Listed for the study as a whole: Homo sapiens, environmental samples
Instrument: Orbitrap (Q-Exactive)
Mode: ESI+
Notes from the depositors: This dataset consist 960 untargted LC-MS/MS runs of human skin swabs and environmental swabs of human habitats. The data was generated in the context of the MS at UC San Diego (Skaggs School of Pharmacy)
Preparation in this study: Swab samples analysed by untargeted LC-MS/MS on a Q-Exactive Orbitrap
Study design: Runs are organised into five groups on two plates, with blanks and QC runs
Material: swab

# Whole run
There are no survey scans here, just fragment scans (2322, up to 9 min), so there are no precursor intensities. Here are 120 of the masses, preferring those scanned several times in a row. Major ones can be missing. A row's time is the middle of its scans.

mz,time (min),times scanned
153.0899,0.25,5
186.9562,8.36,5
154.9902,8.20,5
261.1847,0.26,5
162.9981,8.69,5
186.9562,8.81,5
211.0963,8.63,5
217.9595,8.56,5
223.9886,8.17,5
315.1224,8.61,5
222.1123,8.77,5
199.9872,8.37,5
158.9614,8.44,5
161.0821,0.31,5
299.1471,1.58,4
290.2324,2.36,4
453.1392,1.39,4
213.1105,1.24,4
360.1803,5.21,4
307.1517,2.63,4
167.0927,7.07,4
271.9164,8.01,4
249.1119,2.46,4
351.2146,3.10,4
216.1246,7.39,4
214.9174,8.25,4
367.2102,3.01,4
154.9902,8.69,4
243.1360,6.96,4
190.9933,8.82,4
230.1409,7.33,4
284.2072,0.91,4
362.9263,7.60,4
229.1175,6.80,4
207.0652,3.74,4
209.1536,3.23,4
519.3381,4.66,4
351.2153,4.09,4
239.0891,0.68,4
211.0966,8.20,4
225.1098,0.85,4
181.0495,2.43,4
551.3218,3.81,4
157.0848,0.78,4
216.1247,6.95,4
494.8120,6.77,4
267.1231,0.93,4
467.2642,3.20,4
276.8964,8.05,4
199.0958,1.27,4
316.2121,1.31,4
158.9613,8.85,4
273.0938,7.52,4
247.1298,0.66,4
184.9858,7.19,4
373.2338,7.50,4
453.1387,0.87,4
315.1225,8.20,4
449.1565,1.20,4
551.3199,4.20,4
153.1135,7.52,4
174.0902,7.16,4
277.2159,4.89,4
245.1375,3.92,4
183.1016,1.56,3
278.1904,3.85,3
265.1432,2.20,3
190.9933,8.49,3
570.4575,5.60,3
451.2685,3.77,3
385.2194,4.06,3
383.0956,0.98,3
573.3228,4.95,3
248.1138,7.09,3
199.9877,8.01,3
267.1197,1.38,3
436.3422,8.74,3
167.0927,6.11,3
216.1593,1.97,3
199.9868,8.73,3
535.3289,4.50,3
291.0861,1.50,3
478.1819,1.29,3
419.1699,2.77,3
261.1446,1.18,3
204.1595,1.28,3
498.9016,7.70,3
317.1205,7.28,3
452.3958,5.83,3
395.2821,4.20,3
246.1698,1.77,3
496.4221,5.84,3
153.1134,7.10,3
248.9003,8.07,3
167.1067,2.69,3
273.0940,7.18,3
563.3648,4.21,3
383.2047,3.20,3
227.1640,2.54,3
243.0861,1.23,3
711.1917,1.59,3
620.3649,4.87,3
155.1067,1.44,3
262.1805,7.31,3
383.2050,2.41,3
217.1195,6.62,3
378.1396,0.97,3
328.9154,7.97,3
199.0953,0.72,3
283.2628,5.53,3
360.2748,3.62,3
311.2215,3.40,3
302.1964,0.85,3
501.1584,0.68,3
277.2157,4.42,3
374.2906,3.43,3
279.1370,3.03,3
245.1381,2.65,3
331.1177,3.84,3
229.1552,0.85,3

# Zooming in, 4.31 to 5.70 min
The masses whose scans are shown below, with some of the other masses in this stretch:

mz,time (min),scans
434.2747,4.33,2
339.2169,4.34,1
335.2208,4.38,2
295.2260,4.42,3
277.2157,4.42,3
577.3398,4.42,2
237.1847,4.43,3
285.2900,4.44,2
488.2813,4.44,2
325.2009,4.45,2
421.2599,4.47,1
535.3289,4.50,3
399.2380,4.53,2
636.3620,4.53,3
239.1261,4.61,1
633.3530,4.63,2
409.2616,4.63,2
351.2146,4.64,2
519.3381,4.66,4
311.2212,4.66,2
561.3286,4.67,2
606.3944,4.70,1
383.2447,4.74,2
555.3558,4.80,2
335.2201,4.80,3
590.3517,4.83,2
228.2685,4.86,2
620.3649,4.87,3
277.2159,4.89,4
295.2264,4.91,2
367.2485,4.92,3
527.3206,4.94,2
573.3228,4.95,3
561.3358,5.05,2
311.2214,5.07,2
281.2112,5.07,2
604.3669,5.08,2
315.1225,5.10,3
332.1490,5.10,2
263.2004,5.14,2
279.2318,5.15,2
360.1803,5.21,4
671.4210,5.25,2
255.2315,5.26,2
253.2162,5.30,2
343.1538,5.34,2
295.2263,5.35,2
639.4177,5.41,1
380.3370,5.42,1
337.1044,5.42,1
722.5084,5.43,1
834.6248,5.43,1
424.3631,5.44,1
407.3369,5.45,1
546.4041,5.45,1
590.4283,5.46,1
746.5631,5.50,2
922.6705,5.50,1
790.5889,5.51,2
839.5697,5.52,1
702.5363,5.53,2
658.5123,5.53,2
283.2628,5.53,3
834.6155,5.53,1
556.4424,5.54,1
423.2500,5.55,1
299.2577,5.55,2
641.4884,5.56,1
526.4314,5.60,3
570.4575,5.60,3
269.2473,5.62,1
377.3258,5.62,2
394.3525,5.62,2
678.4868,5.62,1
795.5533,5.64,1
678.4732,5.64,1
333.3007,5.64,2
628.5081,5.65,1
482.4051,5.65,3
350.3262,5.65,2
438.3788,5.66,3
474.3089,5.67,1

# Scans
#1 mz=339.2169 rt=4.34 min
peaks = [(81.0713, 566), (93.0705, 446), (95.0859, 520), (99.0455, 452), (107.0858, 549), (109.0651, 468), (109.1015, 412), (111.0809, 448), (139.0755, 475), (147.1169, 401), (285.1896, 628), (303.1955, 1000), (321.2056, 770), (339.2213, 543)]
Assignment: Precursor loses 2 H2O to 303.1955. Small ions: 147.1169 C11H15+, 111.0809 C7H11O+, 109.1015 C8H13+, 109.0651 C7H9O+, 107.0858 C8H11+, 95.0859 C7H11+, 93.0705 C7H9+.

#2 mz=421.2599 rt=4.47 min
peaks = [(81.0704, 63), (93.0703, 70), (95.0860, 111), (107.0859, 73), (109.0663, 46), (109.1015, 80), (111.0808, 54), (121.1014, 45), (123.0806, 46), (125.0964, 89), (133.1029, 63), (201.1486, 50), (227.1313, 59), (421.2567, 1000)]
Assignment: Composition C24H37O6+; not identified further.
Assigned peaks: 81.0704: C6H9+; 93.0703: C7H9+; 95.0860: C7H11+; 107.0859: C8H11+; 109.1015: C8H13+; 111.0808: C7H11O+; 201.1486: C11H21O3+; 421.2567: C24H37O6+ precursor

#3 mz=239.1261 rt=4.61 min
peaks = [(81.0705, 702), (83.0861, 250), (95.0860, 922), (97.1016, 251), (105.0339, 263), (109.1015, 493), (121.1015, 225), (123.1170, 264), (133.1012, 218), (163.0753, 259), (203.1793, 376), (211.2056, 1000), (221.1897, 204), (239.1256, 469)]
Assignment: Composition C11H20NaO4+; not identified further. Likely class: Fatty Acyls. This ion alone may not settle the call.
Assigned peaks: 81.0705: C6H9+; 83.0861: C6H11+; 95.0860: C7H11+; 97.1016: C7H13+; 105.0339: C7H5O+; 109.1015: C8H13+; 123.1170: C9H15+; 133.1012: C10H13+; 239.1256: C11H20NaO4+ precursor

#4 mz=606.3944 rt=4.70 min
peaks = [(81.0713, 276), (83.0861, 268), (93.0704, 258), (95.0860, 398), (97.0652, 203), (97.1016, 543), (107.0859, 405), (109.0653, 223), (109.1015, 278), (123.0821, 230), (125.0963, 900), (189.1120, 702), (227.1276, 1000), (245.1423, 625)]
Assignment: Small ions: 109.1015 C8H13+, 109.0653 C7H9O+, 107.0859 C8H11+, 97.1016 C7H13+, 97.0652 C6H9O+, 95.0860 C7H11+, 93.0704 C7H9+, 83.0861 C6H11+.

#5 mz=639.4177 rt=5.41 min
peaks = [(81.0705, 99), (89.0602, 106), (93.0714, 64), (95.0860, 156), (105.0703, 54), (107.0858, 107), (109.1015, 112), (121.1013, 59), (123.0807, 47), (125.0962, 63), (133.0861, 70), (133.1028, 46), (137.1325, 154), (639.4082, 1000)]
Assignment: Small ions: 137.1325 C10H17+, 133.0861 C6H13O3+, 109.1015 C8H13+, 107.0858 C8H11+, 105.0703 C8H9+, 95.0860 C7H11+, 89.0602 C4H9O2+, 81.0705 C6H9+. Commonly read as 133.0861 (polyethylene glycol unit), 89.0602 (polyethylene glycol unit), though other structures fit.

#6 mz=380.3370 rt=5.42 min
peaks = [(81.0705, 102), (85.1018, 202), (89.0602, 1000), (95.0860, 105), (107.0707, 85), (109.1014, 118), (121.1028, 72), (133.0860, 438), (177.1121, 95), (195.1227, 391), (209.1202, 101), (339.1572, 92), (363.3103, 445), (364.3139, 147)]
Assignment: [M+NH4]+ of C20H42O5; probably 3,6,9,12-Tetraoxatetracosan-1-ol, CCCCCCCCCCCCOCCOCCOCCOCCO or a near isomer. Likely class: Organooxygen compounds.
Assigned peaks: 81.0705: C6H9+; 85.1018: C6H13+; 95.0860: C7H11+; 107.0707: C4H11O3+; 109.1014: C8H13+; 195.1227: C8H19O5+; 363.3103: C20H43O5+ (NH3 lost)

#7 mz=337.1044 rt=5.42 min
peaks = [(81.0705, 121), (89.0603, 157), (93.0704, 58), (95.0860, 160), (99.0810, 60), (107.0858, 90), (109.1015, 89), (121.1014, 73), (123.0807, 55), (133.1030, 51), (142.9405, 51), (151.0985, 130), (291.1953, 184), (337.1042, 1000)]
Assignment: Tentative composition C18H18NaO5+.
Assigned peaks: 81.0705: C6H9+; 93.0704: C7H9+; 95.0860: C7H11+; 99.0810: C6H11O+; 107.0858: C8H11+; 109.1015: C8H13+; 337.1042: C18H18NaO5+ precursor

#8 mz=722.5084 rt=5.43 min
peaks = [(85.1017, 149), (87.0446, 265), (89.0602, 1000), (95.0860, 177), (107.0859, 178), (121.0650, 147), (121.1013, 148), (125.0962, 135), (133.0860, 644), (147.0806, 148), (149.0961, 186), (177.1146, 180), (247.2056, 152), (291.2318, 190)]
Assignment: [M+NH4]+ of C37H68O12; a weak lead is CCCCCCCCCc1ccc(OCCOCCOCCOCCOCCOCCOCCOCCOCCOCCOCCO)cc1 or something close to it.
Ranked candidates for C37H68O12 [M+NH4]+: 33% CCCCCCCCCc1ccc(OCCOCCOCCOCCOCCOCCOCCOCCOCCOCCOCCO)cc1; 9% CCCCCCC(C)(C)c1ccc(OCCOCCOCCOCCOCCOCCOCCOCCOCCOCCOCCO)cc1; 4% CCC(C)CCC(CC)c1ccc(OCCOCCOCCOCCOCCOCCOCCOCCOCCOCCOCCO)cc1; 54% not listed
Assigned peaks: 85.1017: C6H13+; 87.0446: C4H7O2+; 89.0602: C4H9O2+; 95.0860: C7H11+; 107.0859: C8H11+; 121.0650: C8H9O+; 133.0860: C6H13O3+; 147.0806: C10H11O+; 149.0961: C10H13O+; 177.1146: C11H15NO+•; 247.2056: C17H27O+; 291.2318: C19H31O2+

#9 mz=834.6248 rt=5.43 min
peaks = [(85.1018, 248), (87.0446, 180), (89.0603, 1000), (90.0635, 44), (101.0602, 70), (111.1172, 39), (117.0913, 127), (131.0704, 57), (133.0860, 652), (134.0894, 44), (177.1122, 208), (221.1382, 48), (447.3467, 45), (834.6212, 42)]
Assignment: Small ions: 133.0860 C6H13O3+, 131.0704 C6H11O3+, 117.0913 C6H13O2+, 101.0602 C5H9O2+, 89.0603 C4H9O2+, 87.0446 C4H7O2+, 85.1018 C6H13+. Commonly read as 133.0860 (polyethylene glycol unit), 89.0603 (polyethylene glycol unit), though other structures fit.

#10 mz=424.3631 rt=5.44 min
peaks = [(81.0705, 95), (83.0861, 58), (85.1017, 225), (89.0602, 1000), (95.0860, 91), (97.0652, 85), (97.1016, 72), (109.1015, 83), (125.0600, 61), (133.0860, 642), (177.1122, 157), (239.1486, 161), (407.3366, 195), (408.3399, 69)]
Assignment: [M+NH4]+ of C22H46O6; probably Laureth-5, CCCCCCCCCCCCOCCOCCOCCOCCOCCO or a near isomer. Likely class: Organooxygen compounds.
Assigned peaks: 81.0705: C6H9+; 83.0861: C6H11+; 85.1017: C6H13+; 95.0860: C7H11+; 97.0652: C6H9O+; 97.1016: C7H13+; 109.1015: C8H13+; 125.0600: C7H9O2+; 239.1486: C10H23O6+; 407.3366: C22H47O6+ (NH3 lost)

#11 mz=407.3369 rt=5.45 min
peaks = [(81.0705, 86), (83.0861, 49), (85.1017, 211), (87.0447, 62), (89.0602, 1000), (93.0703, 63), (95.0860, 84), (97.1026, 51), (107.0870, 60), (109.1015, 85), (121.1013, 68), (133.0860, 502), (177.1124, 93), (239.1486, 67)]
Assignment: Elutes with scan 10, and together they fit one molecule, C22H46O6, as [M+NH4]+ there and [M+H]+ here. [M+H]+ of C22H46O6; a weak lead is Laureth-5, CCCCCCCCCCCCOCCOCCOCCOCCOCCO or something close to it. Likely class: Organooxygen compounds.
Assigned peaks: 81.0705: C6H9+; 83.0861: C6H11+; 85.1017: C6H13+; 87.0447: C4H7O2+; 93.0703: C7H9+; 95.0860: C7H11+; 109.1015: C8H13+; 239.1486: C10H23O6+

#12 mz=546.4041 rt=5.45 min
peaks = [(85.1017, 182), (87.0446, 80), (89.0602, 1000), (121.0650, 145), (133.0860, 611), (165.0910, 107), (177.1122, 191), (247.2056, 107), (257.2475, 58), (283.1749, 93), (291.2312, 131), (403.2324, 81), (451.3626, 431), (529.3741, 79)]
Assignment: Small ions: 133.0860 C6H13O3+, 121.0650 C8H9O+, 89.0602 C4H9O2+, 87.0446 C4H7O2+, 85.1017 C6H13+. Commonly read as 133.0860 (polyethylene glycol unit), 89.0602 (polyethylene glycol unit), though other structures fit.

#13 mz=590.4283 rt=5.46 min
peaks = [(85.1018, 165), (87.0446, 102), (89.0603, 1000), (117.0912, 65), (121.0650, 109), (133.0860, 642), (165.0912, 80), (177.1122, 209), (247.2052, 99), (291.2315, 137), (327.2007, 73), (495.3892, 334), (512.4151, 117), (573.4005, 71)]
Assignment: [M+NH4]+ of C31H56O9; a weak lead is CCCCCCCCCc1ccc(OCCOCCOCCOCCOCCOCCOCCOCCO)cc1 or something close to it. Likely class: Phenol ethers.
Ranked candidates for C31H56O9 [M+NH4]+: 34% CCCCCCCCCc1ccc(OCCOCCOCCOCCOCCOCCOCCOCCO)cc1; 7% CCCCCCCCCc1ccccc1OCCOCCOCCOCCOCCOCCOCCOCCO; 4% CCCCCCC(C)(C)c1ccc(OCCOCCOCCOCCOCCOCCOCCOCCO)cc1; 55% not listed
Assigned peaks: 85.1018: C6H13+; 87.0446: C4H7O2+; 117.0912: C6H13O2+; 121.0650: C8H9O+; 165.0912: C10H13O2+; 247.2052: C17H27O+; 291.2315: C19H31O2+; 327.2007: C14H31O8+; 495.3892: C26H55O8+ (C5H5NO lost); 573.4005: C31H57O9+ (NH3 lost)

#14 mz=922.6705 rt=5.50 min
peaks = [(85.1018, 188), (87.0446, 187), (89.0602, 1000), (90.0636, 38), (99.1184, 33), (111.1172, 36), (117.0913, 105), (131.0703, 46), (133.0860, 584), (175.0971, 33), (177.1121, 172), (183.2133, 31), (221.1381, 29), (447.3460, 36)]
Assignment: C45H96NO17+; most likely C45H92O17 as [M+NH4]+. No structure assigned. Likely class: Organooxygen compounds.
Ranked candidates for C45H92O17 [M+NH4]+: 17% CCCCCCCCCCOCC(C)OCC(C)OCC(C)OCCOCCOCCOCCOCCOCCOCCOCCOCCOCCOCCOCCOCCO (in silico); 83% not listed
Assigned peaks: 85.1018: C6H13+; 87.0446: C4H7O2+; 89.0602: C4H9O2+; 117.0913: C6H13O2+; 131.0703: C6H11O3+; 133.0860: C6H13O3+; 177.1121: C8H17O4+

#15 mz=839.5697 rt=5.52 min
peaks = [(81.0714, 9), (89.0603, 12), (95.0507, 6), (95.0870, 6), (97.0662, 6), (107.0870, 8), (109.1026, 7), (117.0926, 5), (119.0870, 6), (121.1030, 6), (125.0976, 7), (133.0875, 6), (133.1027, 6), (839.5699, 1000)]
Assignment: Tentative composition C41H84NaO15+. This ion alone may not settle the call.

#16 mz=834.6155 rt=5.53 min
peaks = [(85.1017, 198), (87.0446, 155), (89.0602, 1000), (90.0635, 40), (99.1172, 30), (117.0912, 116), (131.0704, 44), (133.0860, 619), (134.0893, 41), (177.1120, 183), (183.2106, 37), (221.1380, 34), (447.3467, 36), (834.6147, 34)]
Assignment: [M+NH4]+ of C41H84O15; a weak lead is CCCCCCCCCCCCCOCCOCCOCCOCCOCCOCCOCCOCCOCCOCCOCCOCCOCCOCCO or something close to it. Likely class: Organooxygen compounds.
Ranked candidates for C41H84O15 [M+NH4]+: 37% CCCCCCCCCCCCCOCCOCCOCCOCCOCCOCCOCCOCCOCCOCCOCCOCCOCCOCCO; 5% CC(C)CCCCCCCCCCOCCOCCOCCOCCOCCOCCOCCOCCOCCOCCOCCOCCOCCOCCO; 58% not listed
Assigned peaks: 85.1017: C6H13+; 87.0446: C4H7O2+; 89.0602: C4H9O2+; 117.0912: C6H13O2+; 131.0704: C6H11O3+; 133.0860: C6H13O3+; 177.1120: C8H17O4+; 834.6147: C41H88NO15+ precursor

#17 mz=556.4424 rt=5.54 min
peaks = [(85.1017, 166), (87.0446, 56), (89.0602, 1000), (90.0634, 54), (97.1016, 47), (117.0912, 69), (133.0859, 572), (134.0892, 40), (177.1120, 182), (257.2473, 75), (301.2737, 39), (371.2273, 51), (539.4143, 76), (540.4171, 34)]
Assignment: [M+NH4]+ of C28H58O9; a weak lead is Octaethylene glycol monododecyl ether, CCCCCCCCCCCCOCCOCCOCCOCCOCCOCCOCCOCCO or something close to it. Likely class: Organooxygen compounds.
Assigned peaks: 85.1017: C6H13+; 87.0446: C4H7O2+; 89.0602: C4H9O2+; 97.1016: C7H13+; 117.0912: C6H13O2+; 133.0859: C6H13O3+; 177.1120: C8H17O4+; 257.2473: C16H33O2+; 371.2273: C16H35O9+; 539.4143: C28H59O9+ (NH3 lost)

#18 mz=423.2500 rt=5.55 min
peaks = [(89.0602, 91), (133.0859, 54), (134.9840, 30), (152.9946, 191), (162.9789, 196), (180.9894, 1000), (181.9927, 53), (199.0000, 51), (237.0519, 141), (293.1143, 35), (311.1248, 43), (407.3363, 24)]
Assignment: [M+H]+ of C20H39O7P, probably dibutyl 2-dibutoxyphosphorylbutanedioate, CCCCOC(=O)CC(C(=O)OCCCC)P(=O)(OCCCC)OCCCC.
Ranked candidates for C20H39O7P [M+H]+: 75% dibutyl 2-dibutoxyphosphorylbutanedioate, CCCCOC(=O)CC(C(=O)OCCCC)P(=O)(OCCCC)OCCCC; 25% not listed
Assigned peaks: 89.0602: C4H9O2+; 133.0859: C6H13O3+; 152.9946: C3H6O5P+; 162.9789: C4H4O5P+; 180.9894: C4H6O6P+; 199.0000: C4H8O7P+; 237.0519: C8H14O6P+; 311.1248: C12H24O7P+

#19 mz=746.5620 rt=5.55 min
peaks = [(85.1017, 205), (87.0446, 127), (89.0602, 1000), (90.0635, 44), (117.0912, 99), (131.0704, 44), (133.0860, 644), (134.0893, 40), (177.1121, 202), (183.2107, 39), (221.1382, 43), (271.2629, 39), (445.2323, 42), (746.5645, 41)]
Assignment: [M+NH4]+ of C37H76O13; a weak lead is CCCCCCCCCCCCCOCCOCCOCCOCCOCCOCCOCCOCCOCCOCCOCCOCCO or something close to it.
Ranked candidates for C37H76O13 [M+NH4]+: 37% CCCCCCCCCCCCCOCCOCCOCCOCCOCCOCCOCCOCCOCCOCCOCCOCCO; 4% CC(C)CCCCCCCCCCOCCOCCOCCOCCOCCOCCOCCOCCOCCOCCOCCOCCO; 59% not listed
Assigned peaks: 85.1017: C6H13+; 87.0446: C4H7O2+; 89.0602: C4H9O2+; 117.0912: C6H13O2+; 131.0704: C6H11O3+; 133.0860: C6H13O3+; 177.1121: C8H17O4+; 221.1382: C10H21O5+; 746.5645: C37H80NO13+ precursor

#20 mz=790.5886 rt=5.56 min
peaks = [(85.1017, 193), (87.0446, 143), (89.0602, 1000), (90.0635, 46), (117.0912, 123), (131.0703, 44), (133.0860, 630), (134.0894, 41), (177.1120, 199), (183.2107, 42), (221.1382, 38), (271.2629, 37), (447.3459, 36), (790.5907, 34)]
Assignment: C39H84NO14+; most likely C39H80O14 as [M+NH4]+. No structure assigned.
Ranked candidates for C39H80O14 [M+NH4]+: 45% CCCCCCCCCCCCCOCCOCCOCCOCCOCCOCCOCCOCCOCCOCCOCCOCCOCCO; 5% CC(C)CCCCCCCCCCOCCOCCOCCOCCOCCOCCOCCOCCOCCOCCOCCOCCOCCO; 50% not listed
Assigned peaks: 85.1017: C6H13+; 87.0446: C4H7O2+; 89.0602: C4H9O2+; 117.0912: C6H13O2+; 131.0703: C6H11O3+; 133.0860: C6H13O3+; 177.1120: C8H17O4+; 183.2107: C13H27+; 790.5907: C39H84NO14+ precursor

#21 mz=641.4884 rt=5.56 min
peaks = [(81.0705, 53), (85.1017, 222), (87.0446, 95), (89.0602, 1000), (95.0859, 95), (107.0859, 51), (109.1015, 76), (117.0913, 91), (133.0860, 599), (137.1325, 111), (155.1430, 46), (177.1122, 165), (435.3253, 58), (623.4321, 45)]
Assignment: Small ions: 137.1325 C10H17+, 133.0860 C6H13O3+, 117.0913 C6H13O2+, 109.1015 C8H13+, 107.0859 C8H11+, 95.0859 C7H11+, 89.0602 C4H9O2+, 87.0446 C4H7O2+, 85.1017 C6H13+, 81.0705 C6H9+. Commonly read as 133.0860 (polyethylene glycol unit), 89.0602 (polyethylene glycol unit), though other structures fit.

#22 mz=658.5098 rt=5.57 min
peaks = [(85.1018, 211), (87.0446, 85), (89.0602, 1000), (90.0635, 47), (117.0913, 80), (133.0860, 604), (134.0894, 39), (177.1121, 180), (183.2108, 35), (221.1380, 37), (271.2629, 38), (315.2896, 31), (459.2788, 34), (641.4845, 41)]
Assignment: [M+NH4]+ of C33H68O11; a weak lead is C13-Alcohol-10-ethoxylate, CCCCCCCCCCCCCOCCOCCOCCOCCOCCOCCOCCOCCOCCOCCO or something close to it. Likely class: Organooxygen compounds.
Ranked candidates for C33H68O11 [M+NH4]+: 41% C13-Alcohol-10-ethoxylate, CCCCCCCCCCCCCOCCOCCOCCOCCOCCOCCOCCOCCOCCOCCO; 5% CC(C)CCCCCCCCCCOCCOCCOCCOCCOCCOCCOCCOCCOCCOCCO; 54% not listed
Assigned peaks: 85.1018: C6H13+; 87.0446: C4H7O2+; 89.0602: C4H9O2+; 117.0913: C6H13O2+; 133.0860: C6H13O3+; 177.1121: C8H17O4+; 641.4845: C33H69O11+ (NH3 lost)

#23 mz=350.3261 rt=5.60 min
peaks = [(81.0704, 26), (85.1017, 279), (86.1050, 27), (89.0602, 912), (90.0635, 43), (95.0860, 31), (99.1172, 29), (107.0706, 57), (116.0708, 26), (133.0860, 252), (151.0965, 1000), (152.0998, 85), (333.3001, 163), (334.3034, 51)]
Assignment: [M+NH4]+ of C19H40O4; a weak lead is 2-[2-(2-tridecoxyethoxy)ethoxy]ethanol, CCCCCCCCCCCCCOCCOCCOCCO or something close to it. Likely class: Organooxygen compounds.
Assigned peaks: 85.1017: C6H13+; 107.0706: C4H11O3+; 151.0965: C6H15O4+; 333.3001: C19H41O4+ (NH3 lost)

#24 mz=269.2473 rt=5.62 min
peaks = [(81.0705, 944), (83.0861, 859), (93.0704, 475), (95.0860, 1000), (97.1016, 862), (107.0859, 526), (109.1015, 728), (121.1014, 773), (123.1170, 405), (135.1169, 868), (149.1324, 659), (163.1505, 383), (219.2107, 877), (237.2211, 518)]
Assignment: Composition C17H33O2+; not identified further. Likely class: Fatty Acyls.
Assigned peaks: 81.0705: C6H9+; 83.0861: C6H11+; 93.0704: C7H9+; 95.0860: C7H11+; 97.1016: C7H13+; 107.0859: C8H11+; 109.1015: C8H13+; 123.1170: C9H15+; 135.1169: C10H15+; 219.2107: C16H27+; 237.2211: C16H29O+ (CH4O lost)

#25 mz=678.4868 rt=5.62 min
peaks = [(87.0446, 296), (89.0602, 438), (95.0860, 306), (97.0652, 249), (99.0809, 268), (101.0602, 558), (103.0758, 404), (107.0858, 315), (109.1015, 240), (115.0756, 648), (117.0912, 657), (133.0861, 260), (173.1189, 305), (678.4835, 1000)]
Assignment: Small ions: 133.0861 C6H13O3+, 117.0912 C6H13O2+, 115.0756 C6H11O2+, 109.1015 C8H13+, 107.0858 C8H11+, 103.0758 C5H11O2+, 101.0602 C5H9O2+, 99.0809 C6H11O+, 97.0652 C6H9O+, 95.0860 C7H11+, 89.0602 C4H9O2+, 87.0446 C4H7O2+. Commonly read as 133.0861 (polyethylene glycol unit), 89.0602 (polyethylene glycol unit), though other structures fit.

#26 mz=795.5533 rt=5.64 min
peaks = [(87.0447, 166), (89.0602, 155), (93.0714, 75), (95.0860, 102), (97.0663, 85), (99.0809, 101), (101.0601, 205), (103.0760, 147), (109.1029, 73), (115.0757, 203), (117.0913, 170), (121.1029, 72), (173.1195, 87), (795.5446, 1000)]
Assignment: Small ions: 117.0913 C6H13O2+, 115.0757 C6H11O2+, 103.0760 C5H11O2+, 101.0601 C5H9O2+, 99.0809 C6H11O+, 95.0860 C7H11+, 89.0602 C4H9O2+, 87.0447 C4H7O2+. Commonly read as 89.0602 (polyethylene glycol unit), though other structures fit.

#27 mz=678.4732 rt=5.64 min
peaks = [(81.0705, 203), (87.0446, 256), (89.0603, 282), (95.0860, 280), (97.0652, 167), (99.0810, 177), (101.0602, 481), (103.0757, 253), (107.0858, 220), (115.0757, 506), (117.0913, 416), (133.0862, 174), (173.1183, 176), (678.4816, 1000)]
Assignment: Small ions: 133.0862 C6H13O3+, 117.0913 C6H13O2+, 115.0757 C6H11O2+, 107.0858 C8H11+, 103.0757 C5H11O2+, 101.0602 C5H9O2+, 99.0810 C6H11O+, 97.0652 C6H9O+, 95.0860 C7H11+, 89.0603 C4H9O2+, 87.0446 C4H7O2+, 81.0705 C6H9+. Commonly read as 133.0862 (polyethylene glycol unit), 89.0603 (polyethylene glycol unit), though other structures fit.

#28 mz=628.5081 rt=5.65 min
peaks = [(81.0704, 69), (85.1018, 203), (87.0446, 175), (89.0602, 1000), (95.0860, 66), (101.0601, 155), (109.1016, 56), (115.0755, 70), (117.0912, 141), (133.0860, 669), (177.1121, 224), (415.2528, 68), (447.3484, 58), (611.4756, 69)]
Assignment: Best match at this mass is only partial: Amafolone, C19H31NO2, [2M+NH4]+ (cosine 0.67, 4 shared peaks). Small ions: 133.0860 C6H13O3+, 117.0912 C6H13O2+, 115.0755 C6H11O2+, 109.1016 C8H13+, 101.0601 C5H9O2+, 95.0860 C7H11+, 89.0602 C4H9O2+, 87.0446 C4H7O2+, 85.1018 C6H13+, 81.0704 C6H9+. Commonly read as 133.0860 (polyethylene glycol unit), 89.0602 (polyethylene glycol unit), though other structures fit.

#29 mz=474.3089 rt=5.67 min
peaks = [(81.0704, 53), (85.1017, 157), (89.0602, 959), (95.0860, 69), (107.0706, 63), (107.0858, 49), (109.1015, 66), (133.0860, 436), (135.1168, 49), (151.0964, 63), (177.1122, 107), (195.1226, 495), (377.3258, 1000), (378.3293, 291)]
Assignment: [M+NH4]+ of C21H44O8S; a weak lead is CCCCCCCCCCCCCOCCOCCOCCOCCOS(=O)(=O)O or something close to it. Likely class: Organic sulfuric acids and derivatives.
Assigned peaks: 81.0704: C6H9+; 85.1017: C6H13+; 89.0602: C4H9O2+; 95.0860: C7H11+; 107.0706: C4H11O3+; 107.0858: C8H11+; 109.1015: C8H13+; 133.0860: C6H13O3+; 135.1168: C10H15+; 151.0964: C6H15O4+; 177.1122: C8H17O4+; 195.1226: C8H19O5+; 377.3258: C21H45O5+ (H3NO3S lost)

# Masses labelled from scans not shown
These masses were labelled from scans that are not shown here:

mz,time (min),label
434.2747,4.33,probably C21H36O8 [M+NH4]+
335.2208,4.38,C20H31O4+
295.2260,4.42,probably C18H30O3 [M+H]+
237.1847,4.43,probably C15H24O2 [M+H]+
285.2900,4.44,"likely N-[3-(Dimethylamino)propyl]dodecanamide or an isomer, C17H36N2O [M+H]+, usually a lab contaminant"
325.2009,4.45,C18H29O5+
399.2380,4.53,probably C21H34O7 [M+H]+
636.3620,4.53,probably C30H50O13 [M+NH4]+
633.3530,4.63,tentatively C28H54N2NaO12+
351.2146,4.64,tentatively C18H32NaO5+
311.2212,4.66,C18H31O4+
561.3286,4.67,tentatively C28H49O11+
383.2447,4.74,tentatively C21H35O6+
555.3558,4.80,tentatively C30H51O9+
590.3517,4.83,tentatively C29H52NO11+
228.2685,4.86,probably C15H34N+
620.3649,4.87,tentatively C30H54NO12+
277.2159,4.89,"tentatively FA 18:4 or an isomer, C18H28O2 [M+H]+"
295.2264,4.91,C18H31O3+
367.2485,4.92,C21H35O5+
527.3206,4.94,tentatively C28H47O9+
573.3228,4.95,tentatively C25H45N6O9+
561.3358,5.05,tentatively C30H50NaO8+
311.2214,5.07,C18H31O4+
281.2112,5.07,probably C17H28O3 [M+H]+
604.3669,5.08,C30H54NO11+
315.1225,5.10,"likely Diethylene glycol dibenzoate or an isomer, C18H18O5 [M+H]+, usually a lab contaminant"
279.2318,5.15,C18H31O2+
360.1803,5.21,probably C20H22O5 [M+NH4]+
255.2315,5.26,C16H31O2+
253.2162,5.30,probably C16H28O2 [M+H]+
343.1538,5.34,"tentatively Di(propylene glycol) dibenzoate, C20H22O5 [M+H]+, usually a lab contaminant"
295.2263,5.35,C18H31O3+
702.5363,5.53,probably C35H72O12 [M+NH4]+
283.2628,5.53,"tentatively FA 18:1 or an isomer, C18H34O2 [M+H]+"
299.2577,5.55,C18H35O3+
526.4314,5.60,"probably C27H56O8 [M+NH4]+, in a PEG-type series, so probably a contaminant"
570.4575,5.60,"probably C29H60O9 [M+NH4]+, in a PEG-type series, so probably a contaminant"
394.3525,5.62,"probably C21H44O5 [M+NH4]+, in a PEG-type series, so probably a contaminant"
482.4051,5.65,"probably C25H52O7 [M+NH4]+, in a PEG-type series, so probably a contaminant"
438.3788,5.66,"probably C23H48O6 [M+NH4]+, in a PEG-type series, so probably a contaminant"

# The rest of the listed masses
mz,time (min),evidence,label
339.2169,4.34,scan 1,no label
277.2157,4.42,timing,probably [M+H-H2O]+ of the molecule that gives 295.2260 (C18H30O3)
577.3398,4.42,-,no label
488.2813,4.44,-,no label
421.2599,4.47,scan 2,C24H37O6+
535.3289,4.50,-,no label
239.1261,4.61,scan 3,probably C11H20NaO4+
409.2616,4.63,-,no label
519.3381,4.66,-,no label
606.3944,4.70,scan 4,no label
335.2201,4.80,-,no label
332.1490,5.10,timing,"probably [M+NH4]+ of the molecule that gives 315.1225 (likely Diethylene glycol dibenzoate or an isomer), usually a lab contaminant"
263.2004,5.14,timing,probably [M+H-H2O]+ of the molecule that gives 281.2112 (C17H28O3)
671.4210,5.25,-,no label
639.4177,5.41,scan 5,no label
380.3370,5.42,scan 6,"likely 3,6,9,12-Tetraoxatetracosan-1-ol or an isomer, C20H42O5 [M+NH4]+, usually a lab contaminant"
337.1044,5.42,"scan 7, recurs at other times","tentatively C18H18NaO5+ (perhaps background, or a peak's tail)"
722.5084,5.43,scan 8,"tentatively CCCCCCCCCc1ccc(OCCOCCOCCOCCOCCOCCOCCOCCOCCOCCOCCO)cc1 or an isomer, C37H68O12 [M+NH4]+, usually a lab contaminant"
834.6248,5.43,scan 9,no label
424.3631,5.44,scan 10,"likely Laureth-5 or an isomer, C22H46O6 [M+NH4]+, usually a lab contaminant"
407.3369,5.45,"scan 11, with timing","probably [M+H]+ of the molecule that gives 424.3631 (likely Laureth-5 or an isomer), usually a lab contaminant"
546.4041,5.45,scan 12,no label
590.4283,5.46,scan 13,"tentatively CCCCCCCCCc1ccc(OCCOCCOCCOCCOCCOCCOCCOCCO)cc1 or an isomer, C31H56O9 [M+NH4]+, usually a lab contaminant"
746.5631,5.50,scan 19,"tentatively CCCCCCCCCCCCCOCCOCCOCCOCCOCCOCCOCCOCCOCCOCCOCCOCCO or an isomer, C37H76O13 [M+NH4]+, usually a lab contaminant"
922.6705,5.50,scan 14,probably C45H92O17 [M+NH4]+
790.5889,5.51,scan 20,probably C39H80O14 [M+NH4]+
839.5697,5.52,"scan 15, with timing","probably [M+Na]+ of the molecule that gives 834.6155 (C41H84O15), usually a lab contaminant"
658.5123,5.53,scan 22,"tentatively C13-Alcohol-10-ethoxylate or an isomer, C33H68O11 [M+NH4]+, usually a lab contaminant"
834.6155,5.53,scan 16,"tentatively CCCCCCCCCCCCCOCCOCCOCCOCCOCCOCCOCCOCCOCCOCCOCCOCCOCCOCCO or an isomer, C41H84O15 [M+NH4]+, usually a lab contaminant"
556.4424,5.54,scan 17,"tentatively Octaethylene glycol monododecyl ether or an isomer, C28H58O9 [M+NH4]+, usually a lab contaminant"
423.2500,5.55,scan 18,"likely dibutyl 2-dibutoxyphosphorylbutanedioate, C20H39O7P [M+H]+, usually a lab contaminant"
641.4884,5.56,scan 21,no label
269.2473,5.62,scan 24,C17H33O2+
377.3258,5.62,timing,"probably [M+H]+ of the molecule that gives 394.3525 (C21H44O5), in a PEG-type series, so probably a contaminant"
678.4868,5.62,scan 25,no label
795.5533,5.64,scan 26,no label
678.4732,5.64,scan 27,no label
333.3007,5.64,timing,"probably [M+H]+ of the molecule that gives 350.3262 (tentatively 2-[2-(2-tridecoxyethoxy)ethoxy]ethanol or an isomer), usually a lab contaminant"
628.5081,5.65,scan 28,no label
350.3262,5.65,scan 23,"tentatively 2-[2-(2-tridecoxyethoxy)ethoxy]ethanol or an isomer, C19H40O4 [M+NH4]+, usually a lab contaminant"
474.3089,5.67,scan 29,"tentatively CCCCCCCCCCCCCOCCOCCOCCOCCOS(=O)(=O)O or an isomer, C21H44O8S [M+NH4]+, usually a lab contaminant"

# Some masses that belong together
- At 4.42 min, 2 masses probably come from one molecule, C18H30O3: 295.2260 [M+H]+ and 277.2157 [M+H-H2O]+.
- At 5.07 min, 2 masses probably come from one molecule, C17H28O3: 281.2112 [M+H]+ and 263.2004 [M+H-H2O]+.
- At 5.10 min, 2 masses probably come from one molecule, likely Diethylene glycol dibenzoate or an isomer (C18H18O5), usually a lab contaminant: 315.1225 [M+H]+ and 332.1490 [M+NH4]+.
- At 5.44 min, 2 masses probably come from one molecule, likely Laureth-5 or an isomer (C22H46O6), usually a lab contaminant: 424.3631 [M+NH4]+ and 407.3369 [M+H]+.
- At 5.53 min, 2 masses probably come from one molecule, tentatively CCCCCCCCCCCCCOCCOCCOCCOCCOCCOCCOCCOCCOCCOCCOCCOCCOCCOCCO or an isomer (C41H84O15), usually a lab contaminant: 834.6155 [M+NH4]+ and 839.5697 [M+Na]+.
- At 5.62 min, 2 masses probably come from one molecule, C21H44O5, in a PEG-type series, so probably a contaminant: 394.3525 [M+NH4]+ and 377.3258 [M+H]+.
- At 5.65 min, 2 masses probably come from one molecule, tentatively 2-[2-(2-tridecoxyethoxy)ethoxy]ethanol or an isomer (C19H40O4), usually a lab contaminant: 350.3262 [M+NH4]+ and 333.3007 [M+H]+.